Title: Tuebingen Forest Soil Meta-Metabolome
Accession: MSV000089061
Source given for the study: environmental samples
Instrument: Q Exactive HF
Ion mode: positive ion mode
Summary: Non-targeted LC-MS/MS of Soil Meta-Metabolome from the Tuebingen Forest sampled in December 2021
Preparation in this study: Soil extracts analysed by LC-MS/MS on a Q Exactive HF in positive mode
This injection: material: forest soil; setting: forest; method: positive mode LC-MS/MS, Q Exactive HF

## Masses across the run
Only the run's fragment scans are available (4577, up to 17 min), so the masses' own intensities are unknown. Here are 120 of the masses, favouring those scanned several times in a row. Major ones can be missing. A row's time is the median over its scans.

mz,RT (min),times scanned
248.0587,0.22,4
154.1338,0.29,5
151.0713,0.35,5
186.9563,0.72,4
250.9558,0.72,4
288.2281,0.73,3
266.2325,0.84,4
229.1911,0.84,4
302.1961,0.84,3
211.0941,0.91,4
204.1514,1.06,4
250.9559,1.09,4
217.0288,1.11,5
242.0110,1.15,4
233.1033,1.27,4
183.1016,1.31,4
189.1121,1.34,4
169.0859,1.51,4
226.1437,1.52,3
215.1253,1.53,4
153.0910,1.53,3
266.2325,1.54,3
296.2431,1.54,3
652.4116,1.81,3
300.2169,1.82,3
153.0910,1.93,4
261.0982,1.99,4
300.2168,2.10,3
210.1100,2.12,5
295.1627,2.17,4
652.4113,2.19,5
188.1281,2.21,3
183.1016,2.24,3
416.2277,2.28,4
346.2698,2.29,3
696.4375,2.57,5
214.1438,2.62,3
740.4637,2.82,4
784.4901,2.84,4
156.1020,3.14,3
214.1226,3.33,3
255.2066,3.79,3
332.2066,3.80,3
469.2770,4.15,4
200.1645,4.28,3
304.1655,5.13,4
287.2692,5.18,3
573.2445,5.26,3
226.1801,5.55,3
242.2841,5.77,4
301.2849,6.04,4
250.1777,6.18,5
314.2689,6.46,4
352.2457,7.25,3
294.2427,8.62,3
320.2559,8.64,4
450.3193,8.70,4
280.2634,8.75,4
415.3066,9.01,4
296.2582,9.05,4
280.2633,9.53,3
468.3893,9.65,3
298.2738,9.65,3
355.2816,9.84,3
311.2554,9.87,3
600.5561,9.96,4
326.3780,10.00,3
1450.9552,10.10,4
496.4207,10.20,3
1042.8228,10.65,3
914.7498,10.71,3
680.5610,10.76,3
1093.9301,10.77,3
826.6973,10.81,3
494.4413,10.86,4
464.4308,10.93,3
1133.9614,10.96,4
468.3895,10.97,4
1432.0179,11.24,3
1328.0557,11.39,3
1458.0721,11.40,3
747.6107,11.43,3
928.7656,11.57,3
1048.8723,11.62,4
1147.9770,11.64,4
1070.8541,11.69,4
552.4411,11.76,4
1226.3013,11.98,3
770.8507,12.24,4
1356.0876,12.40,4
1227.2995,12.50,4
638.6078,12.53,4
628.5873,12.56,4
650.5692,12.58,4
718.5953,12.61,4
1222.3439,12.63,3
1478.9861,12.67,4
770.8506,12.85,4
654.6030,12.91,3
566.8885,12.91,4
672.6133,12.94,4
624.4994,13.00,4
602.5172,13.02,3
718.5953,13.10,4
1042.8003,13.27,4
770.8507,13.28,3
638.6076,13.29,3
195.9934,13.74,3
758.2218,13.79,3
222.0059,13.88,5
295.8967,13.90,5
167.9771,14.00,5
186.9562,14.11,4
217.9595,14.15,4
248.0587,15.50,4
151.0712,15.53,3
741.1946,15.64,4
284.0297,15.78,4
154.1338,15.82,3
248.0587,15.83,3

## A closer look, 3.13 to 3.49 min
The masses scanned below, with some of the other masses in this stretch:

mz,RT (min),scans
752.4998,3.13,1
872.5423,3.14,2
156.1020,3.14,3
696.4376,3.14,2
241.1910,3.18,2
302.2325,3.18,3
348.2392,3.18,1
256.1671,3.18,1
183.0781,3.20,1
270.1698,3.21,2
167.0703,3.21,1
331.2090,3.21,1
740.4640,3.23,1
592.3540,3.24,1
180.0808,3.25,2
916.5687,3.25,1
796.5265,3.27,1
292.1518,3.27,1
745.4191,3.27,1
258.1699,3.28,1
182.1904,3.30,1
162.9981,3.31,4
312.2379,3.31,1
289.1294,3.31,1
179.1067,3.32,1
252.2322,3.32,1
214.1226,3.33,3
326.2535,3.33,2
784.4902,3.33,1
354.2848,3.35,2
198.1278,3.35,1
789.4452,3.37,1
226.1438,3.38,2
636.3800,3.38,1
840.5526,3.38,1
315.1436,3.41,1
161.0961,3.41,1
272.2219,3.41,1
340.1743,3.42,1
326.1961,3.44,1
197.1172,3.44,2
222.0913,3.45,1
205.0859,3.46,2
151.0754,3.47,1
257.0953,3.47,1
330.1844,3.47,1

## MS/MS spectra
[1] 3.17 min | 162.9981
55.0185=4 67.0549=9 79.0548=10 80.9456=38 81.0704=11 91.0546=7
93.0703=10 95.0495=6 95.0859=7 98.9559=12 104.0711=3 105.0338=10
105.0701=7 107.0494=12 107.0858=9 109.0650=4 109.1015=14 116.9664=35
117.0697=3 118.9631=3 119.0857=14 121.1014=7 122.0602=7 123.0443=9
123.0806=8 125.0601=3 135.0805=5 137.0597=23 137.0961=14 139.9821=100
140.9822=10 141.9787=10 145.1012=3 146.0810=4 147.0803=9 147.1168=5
Reads as inorganic or metal-containing ion. This scan alone may not settle the call. (p = 0.78)

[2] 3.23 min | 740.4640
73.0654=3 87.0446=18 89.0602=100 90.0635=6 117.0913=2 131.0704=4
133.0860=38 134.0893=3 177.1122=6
Likely HO-PEG16-OH, OCCOCCOCCOCCOCCOCCOCCOCCOCCOCCOCCOCCOCCOCCOCCOCCO (C32H66O17, [M+NH4]+). (p = 0.84).
Peak formulas, by exact mass:
87.0446: C4H7O2+
89.0602: C4H9O2+ from *CCOCCO
133.0860: C6H13O3+ from *CCOCCOCCO
177.1122: C8H17O4+ from *CCOCCOCCOCCO
Chance of each structure for C32H66O17 [M+NH4]+:
0.84 HO-PEG16-OH, OCCOCCOCCOCCOCCOCCOCCOCCOCCOCCOCCOCCOCCOCCOCCOCCO
0.16 not listed

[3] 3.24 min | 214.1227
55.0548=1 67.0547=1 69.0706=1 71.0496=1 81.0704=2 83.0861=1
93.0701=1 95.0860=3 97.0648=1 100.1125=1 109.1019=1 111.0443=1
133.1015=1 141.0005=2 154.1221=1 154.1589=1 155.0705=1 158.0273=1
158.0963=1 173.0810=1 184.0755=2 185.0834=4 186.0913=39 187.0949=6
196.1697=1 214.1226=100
Likely formula C14H15NO ([M+H]+, ion C14H16NO+). (p = 0.90).
Peak formulas, by exact mass:
81.0704: C6H9+
95.0860: C7H11+
184.0755: C12H10NO+ (C2H6 lost)
185.0834: C12H11NO+•
186.0913: C12H12NO+ (C2H4 lost)
214.1226: precursor

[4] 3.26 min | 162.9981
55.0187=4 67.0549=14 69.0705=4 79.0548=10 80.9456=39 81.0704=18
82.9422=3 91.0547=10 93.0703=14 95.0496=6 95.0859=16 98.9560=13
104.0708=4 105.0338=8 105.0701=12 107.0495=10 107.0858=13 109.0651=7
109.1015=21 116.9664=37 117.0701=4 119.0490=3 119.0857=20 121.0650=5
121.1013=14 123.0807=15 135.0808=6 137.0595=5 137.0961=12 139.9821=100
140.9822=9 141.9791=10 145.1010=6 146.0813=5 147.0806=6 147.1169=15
Reads as inorganic or metal-containing ion. This scan alone may not settle the call. (p = 0.78)

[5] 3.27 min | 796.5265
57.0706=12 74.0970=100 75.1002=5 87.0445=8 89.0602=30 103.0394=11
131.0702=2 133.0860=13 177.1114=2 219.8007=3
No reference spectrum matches. No formula scored well. Fragments with one fitting formula: 133.0860 C6H13O3+, 103.0394 C4H7O3+, 89.0602 C4H9O2+, 87.0445 C4H7O2+, 74.0970 C4H12N+. Commonly read as 89.0602 (polyethylene glycol unit), though other structures fit.

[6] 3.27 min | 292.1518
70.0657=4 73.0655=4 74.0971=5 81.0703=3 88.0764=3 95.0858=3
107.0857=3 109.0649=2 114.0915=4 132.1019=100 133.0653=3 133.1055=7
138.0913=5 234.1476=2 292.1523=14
Likely formula C14H23NO4 ([M+Na]+, ion C14H23NNaO4+). This ion alone may not settle the call. (p = 0.78).
Peak formulas, by exact mass:
70.0657: C4H8N+
73.0655: C4H9O+
74.0971: C4H12N+
114.0915: C6H12NO+
132.1019: C6H14NO2+
138.0913: C8H12NO+
292.1523: precursor

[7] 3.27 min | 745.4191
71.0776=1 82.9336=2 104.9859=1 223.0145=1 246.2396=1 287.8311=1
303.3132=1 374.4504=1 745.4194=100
Elutes with scan 2, and together they fit one molecule, C32H66O17, as [M+NH4]+ there and [M+Na]+ here. That would make the ion C32H66NaO17+.

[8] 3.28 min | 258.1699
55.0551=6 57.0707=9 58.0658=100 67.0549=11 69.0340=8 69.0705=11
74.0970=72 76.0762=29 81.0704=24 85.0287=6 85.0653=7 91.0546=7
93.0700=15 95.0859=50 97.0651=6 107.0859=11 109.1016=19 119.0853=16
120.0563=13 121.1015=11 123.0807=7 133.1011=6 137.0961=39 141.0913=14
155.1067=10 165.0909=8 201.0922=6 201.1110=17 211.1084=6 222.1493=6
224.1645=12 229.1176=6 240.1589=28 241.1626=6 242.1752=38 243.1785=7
Composition C13H24NO4+; not identified further. (p = 0.95).
Peak formulas, by exact mass:
55.0551: C4H7+
57.0707: C4H9+
67.0549: C5H7+
69.0340: C4H5O+
69.0705: C5H9+
81.0704: C6H9+
85.0287: C4H5O2+
85.0653: C5H9O+
91.0546: C7H7+
93.0700: C7H9+
95.0859: C7H11+
97.0651: C6H9O+
107.0859: C8H11+
109.1016: C8H13+
119.0853: C9H11+
121.1015: C9H13+
123.0807: C8H11O+
133.1011: C10H13+
137.0961: C9H13O+
141.0913: C8H13O2+
155.1067: C9H15O2+
165.0909: C10H13O2+
222.1493: C13H20NO2+ (2 H2O lost)

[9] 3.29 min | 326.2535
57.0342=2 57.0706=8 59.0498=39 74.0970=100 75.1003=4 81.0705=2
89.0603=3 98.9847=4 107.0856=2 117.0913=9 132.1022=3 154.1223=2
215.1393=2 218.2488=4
Composition C15H36NO6+; not identified further. (p = 0.99). Likely class: Organooxygen compounds.
Peak formulas, by exact mass:
57.0706: C4H9+
59.0498: C3H7O+
117.0913: C6H13O2+

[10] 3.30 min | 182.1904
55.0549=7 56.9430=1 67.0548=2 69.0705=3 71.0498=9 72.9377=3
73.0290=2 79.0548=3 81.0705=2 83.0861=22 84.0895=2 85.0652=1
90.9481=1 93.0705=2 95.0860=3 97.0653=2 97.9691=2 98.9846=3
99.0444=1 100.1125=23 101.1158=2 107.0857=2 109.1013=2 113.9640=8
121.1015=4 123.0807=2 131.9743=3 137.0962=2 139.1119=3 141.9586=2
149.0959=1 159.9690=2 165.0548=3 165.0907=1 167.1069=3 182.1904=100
Composition C12H24N+; not identified further. (p = 1.00).
Peak formulas, by exact mass:
55.0549: C4H7+
67.0548: C5H7+
69.0705: C5H9+
79.0548: C6H7+
81.0705: C6H9+
83.0861: C6H11+ (C6H13N lost)
93.0705: C7H9+
95.0860: C7H11+ (C5H13N lost)
100.1125: C6H14N+ (C6H10 lost)
109.1013: C8H13+ (C4H11N lost)
182.1904: precursor

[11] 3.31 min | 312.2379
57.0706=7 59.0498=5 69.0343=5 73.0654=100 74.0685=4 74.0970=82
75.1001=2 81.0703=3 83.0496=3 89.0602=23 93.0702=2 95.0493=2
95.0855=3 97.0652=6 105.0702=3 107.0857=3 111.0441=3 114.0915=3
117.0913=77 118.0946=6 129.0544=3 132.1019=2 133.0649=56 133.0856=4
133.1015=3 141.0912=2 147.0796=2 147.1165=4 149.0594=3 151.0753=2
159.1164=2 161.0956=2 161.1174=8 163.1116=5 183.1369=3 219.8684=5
Tentative composition C14H34NO6+. (p = 0.54).
Peak formulas, by exact mass:
57.0706: C4H9+
59.0498: C3H7O+
69.0343: C4H5O+
73.0654: C4H9O+
89.0602: C4H9O2+
97.0652: C6H9O+
117.0913: C6H13O2+
133.0649: C9H9O+
133.0856: C6H13O3+
161.1174: C8H17O3+
163.1116: C11H15O+

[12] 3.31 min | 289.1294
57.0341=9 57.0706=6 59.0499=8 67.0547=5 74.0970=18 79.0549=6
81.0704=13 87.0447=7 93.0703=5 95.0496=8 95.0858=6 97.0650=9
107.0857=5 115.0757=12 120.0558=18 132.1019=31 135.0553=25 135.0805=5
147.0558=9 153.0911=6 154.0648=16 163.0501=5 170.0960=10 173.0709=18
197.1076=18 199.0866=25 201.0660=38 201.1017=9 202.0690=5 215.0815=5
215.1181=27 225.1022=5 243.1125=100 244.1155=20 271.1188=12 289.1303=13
Likely formula C14H16N4O3 ([M+H]+, ion C14H17N4O3+). (p = 0.85).
Peak formulas, by exact mass:
57.0341: C3H5O+
57.0706: C4H9+
59.0499: C3H7O+
67.0547: C5H7+
74.0970: C4H12N+
79.0549: C6H7+
81.0704: C6H9+
87.0447: C4H7O2+
93.0703: C7H9+
95.0496: C6H7O+
95.0858: C7H11+
97.0650: C6H9O+
107.0857: C8H11+
115.0757: C6H11O2+
120.0558: C6H6N3+
135.0553: C7H7N2O+
135.0805: C9H11O+
147.0558: C8H7N2O+
153.0911: C9H13O2+
154.0648: C11H8N+
163.0501: C8H7N2O2+
170.0960: C12H12N+
173.0709: C10H9N2O+
197.1076: C13H13N2+ (CH4N2O3 lost)
199.0866: C12H11N2O+ (C2H6N2O2 lost)
201.0660: C11H9N2O2+ (C3H8N2O lost)
215.0815: C12H11N2O2+ (C2H6N2O lost)
215.1181: C13H15N2O+ (CH2N2O2 lost)
289.1303: precursor

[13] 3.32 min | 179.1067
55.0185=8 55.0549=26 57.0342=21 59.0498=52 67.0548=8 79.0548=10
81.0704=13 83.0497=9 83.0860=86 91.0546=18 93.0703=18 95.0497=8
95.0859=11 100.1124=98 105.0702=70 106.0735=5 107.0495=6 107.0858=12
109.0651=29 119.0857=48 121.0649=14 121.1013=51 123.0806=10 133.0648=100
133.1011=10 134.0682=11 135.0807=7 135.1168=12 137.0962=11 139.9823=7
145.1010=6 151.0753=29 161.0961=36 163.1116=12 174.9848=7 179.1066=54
Likely formula C11H14O2 ([M+H]+, ion C11H15O2+). (p = 0.77).
Peak formulas, by exact mass:
55.0185: C3H3O+
55.0549: C4H7+
57.0342: C3H5O+
59.0498: C3H7O+
67.0548: C5H7+
79.0548: C6H7+
81.0704: C6H9+ (C5H6O2 lost)
83.0497: C5H7O+ (C6H8O lost)
83.0860: C6H11+ (C5H4O2 lost)
91.0546: C7H7+ (C4H8O2 lost)
93.0703: C7H9+ (C4H6O2 lost)
95.0497: C6H7O+ (C5H8O lost)
95.0859: C7H11+ (C4H4O2 lost)
105.0702: C8H9+ (C3H6O2 lost)
107.0495: C7H7O+ (C4H8O lost)
107.0858: C8H11+ (C3H4O2 lost)
109.0651: C7H9O+ (C4H6O lost)
119.0857: C9H11+ (C2H4O2 lost)
121.0649: C8H9O+ (C3H6O lost)
121.1013: C9H13+ (C2H2O2 lost)
123.0806: C8H11O+ (C3H4O lost)
133.0648: C9H9O+ (C2H6O lost)
133.1011: C10H13+ (CH2O2 lost)
135.0807: C9H11O+ (C2H4O lost)
135.1168: C10H15+ (CO2 lost)
137.0962: C9H13O+ (C2H2O lost)
151.0753: C9H11O2+ (C2H4 lost)
161.0961: C11H13O+ (H2O lost)
179.1066: precursor

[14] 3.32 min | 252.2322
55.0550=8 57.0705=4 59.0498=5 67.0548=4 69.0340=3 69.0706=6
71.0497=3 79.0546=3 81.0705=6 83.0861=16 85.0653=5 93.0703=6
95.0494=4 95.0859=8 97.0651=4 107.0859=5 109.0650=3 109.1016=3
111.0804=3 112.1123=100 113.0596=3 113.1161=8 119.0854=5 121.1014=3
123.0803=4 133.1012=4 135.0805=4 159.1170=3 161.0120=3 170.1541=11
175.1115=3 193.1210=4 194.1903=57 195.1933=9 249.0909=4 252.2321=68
Likely formula C16H29NO ([M+H]+, ion C16H30NO+). (p = 0.99).
Peak formulas, by exact mass:
55.0550: C4H7+
59.0498: C3H7O+
69.0706: C5H9+
81.0705: C6H9+
83.0861: C6H11+
85.0653: C5H9O+
93.0703: C7H9+
95.0494: C6H7O+
95.0859: C7H11+
97.0651: C6H9O+
107.0859: C8H11+
112.1123: C7H14N+
119.0854: C9H11+
123.0803: C8H11O+
170.1541: C10H20NO+ (C6H10 lost)
194.1903: C13H24N+ (C3H6O lost)
252.2321: precursor
Chance of each structure for C16H29NO [M+H]+:
0.36 4-(dicyclohexylamino)butan-2-one, CC(=O)CCN(C1CCCCC1)C1CCCCC1
0.64 not listed

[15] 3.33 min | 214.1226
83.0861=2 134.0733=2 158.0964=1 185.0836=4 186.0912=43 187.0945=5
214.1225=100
Likely formula C14H15NO ([M+H]+, ion C14H16NO+). (p = 0.96).
Peak formulas, by exact mass:
83.0861: C6H11+
185.0836: C12H11NO+•
186.0912: C12H12NO+ (C2H4 lost)
214.1225: precursor

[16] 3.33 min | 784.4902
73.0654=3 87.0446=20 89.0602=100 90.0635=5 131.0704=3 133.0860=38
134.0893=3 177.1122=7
Likely HO-PEG17-OH, OCCOCCOCCOCCOCCOCCOCCOCCOCCOCCOCCOCCOCCOCCOCCOCCOCCO (C34H70O18, [M+NH4]+). (p = 0.87).
Peak formulas, by exact mass:
87.0446: C4H7O2+
89.0602: C4H9O2+ from *CCOCCO
133.0860: C6H13O3+ from *CCOCCOCCO
177.1122: C8H17O4+ from *CCOCCOCCOCCO
Chance of each structure for C34H70O18 [M+NH4]+:
0.87 HO-PEG17-OH, OCCOCCOCCOCCOCCOCCOCCOCCOCCOCCOCCOCCOCCOCCOCCOCCOCCO
0.13 not listed

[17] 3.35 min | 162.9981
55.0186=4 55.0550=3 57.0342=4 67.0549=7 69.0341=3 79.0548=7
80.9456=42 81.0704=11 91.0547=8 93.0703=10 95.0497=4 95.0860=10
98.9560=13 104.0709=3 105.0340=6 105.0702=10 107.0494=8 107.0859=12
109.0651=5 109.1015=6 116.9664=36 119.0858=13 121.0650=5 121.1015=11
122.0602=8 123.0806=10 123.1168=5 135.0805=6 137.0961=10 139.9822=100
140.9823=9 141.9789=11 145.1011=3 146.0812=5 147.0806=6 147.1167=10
Reads as inorganic or metal-containing ion. This scan alone may not settle the call. (p = 0.78)

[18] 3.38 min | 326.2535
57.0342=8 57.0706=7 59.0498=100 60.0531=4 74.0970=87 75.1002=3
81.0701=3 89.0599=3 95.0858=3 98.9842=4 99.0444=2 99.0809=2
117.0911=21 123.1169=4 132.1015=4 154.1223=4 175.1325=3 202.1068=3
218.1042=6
Composition C15H36NO6+; not identified further. (p = 0.99).
Peak formulas, by exact mass:
57.0342: C3H5O+
57.0706: C4H9+
59.0498: C3H7O+
117.0911: C6H13O2+
154.1223: C9H16NO+

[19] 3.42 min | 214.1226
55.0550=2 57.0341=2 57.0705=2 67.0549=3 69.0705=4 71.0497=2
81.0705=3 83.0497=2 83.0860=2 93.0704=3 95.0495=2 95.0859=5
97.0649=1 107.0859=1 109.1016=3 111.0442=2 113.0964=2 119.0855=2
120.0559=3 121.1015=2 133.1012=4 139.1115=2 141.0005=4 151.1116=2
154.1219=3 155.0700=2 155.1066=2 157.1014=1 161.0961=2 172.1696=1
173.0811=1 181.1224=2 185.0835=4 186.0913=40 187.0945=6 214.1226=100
Composition C14H16NO+; not identified further. (p = 1.00).
Peak formulas, by exact mass:
55.0550: C4H7+
57.0341: C3H5O+
67.0549: C5H7+
69.0705: C5H9+
71.0497: C4H7O+
81.0705: C6H9+
83.0497: C5H7O+
83.0860: C6H11+
93.0704: C7H9+
95.0495: C6H7O+
95.0859: C7H11+
109.1016: C8H13+
119.0855: C9H11+ (C5H5NO lost)
121.1015: C9H13+ (C5H3NO lost)
133.1012: C10H13+ (C4H3NO lost)
161.0961: C11H13O+ (C3H3N lost)
186.0913: C12H12NO+ (C2H4 lost)
214.1226: precursor

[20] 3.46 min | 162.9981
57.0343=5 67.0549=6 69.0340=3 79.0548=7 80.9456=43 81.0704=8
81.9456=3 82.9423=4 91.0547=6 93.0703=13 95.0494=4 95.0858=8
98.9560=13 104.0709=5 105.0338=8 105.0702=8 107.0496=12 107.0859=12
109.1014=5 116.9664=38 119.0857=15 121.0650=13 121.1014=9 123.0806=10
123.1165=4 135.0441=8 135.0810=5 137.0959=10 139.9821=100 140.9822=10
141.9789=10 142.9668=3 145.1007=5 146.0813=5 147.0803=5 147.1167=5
Reads as inorganic or metal-containing ion. This scan alone may not settle the call. (p = 0.78)

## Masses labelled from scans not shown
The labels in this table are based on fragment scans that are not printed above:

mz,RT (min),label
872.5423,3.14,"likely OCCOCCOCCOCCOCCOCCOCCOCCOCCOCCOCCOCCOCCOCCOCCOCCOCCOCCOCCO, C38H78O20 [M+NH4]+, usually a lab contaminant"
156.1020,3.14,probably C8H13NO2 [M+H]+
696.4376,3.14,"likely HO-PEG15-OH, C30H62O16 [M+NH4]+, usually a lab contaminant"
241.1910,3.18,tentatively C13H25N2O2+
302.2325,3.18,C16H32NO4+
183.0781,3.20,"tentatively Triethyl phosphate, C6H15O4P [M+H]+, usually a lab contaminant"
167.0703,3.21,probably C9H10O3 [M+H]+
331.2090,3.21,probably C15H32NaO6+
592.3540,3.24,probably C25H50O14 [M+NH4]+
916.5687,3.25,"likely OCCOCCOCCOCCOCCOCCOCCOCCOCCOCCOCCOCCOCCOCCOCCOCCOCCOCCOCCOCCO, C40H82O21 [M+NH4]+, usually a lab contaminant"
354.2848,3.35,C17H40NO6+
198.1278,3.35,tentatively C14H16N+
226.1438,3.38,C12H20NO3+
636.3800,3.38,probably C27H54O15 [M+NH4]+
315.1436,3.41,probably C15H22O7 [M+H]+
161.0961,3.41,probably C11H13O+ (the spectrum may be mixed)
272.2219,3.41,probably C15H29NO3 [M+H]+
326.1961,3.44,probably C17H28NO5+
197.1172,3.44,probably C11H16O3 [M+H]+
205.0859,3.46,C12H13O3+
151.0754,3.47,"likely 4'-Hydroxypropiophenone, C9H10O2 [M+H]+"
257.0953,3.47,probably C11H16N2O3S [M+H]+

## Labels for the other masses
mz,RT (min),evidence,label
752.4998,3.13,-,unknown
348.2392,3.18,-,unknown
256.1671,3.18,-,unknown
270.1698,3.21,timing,probably [M+H]+ of the molecule that gives 292.1518 (C14H23NO4)
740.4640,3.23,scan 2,"likely HO-PEG16-OH, C32H66O17 [M+NH4]+, usually a lab contaminant"
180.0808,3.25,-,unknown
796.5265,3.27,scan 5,unknown
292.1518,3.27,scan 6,probably C14H23NO4 [M+Na]+
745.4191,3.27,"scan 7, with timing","probably [M+Na]+ of the molecule that gives 740.4640 (likely HO-PEG16-OH), usually a lab contaminant"
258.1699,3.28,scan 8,C13H24NO4+
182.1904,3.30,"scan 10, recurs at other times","C12H24N+ (perhaps background, or a peak's tail)"
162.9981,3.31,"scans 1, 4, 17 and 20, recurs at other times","probably an inorganic or metal-containing ion (perhaps background, or a peak's tail)"
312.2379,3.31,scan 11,tentatively C14H34NO6+
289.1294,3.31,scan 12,probably C14H16N4O3 [M+H]+
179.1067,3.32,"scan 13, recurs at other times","probably C11H14O2 [M+H]+ (perhaps background, or a peak's tail)"
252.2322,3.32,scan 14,probably C16H29NO [M+H]+
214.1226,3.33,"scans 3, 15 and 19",probably C14H15NO [M+H]+
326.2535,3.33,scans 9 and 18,C15H36NO6+
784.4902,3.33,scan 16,"likely HO-PEG17-OH, C34H70O18 [M+NH4]+, usually a lab contaminant"
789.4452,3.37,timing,"probably [M+Na]+ of the molecule that gives 784.4902 (likely HO-PEG17-OH), usually a lab contaminant"
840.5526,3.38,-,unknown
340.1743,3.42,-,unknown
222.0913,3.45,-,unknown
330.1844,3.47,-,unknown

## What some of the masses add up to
- At 3.23 min, 2 masses probably come from one molecule, likely HO-PEG16-OH (C32H66O17), usually a lab contaminant: 740.4640 [M+NH4]+ and 745.4191 [M+Na]+.
- At 3.27 min, 2 masses probably come from one molecule, C14H23NO4: 292.1518 [M+Na]+ and 270.1698 [M+H]+.
- At 3.33 min, 2 masses probably come from one molecule, likely HO-PEG17-OH (C34H70O18), usually a lab contaminant: 784.4902 [M+NH4]+ and 789.4452 [M+Na]+.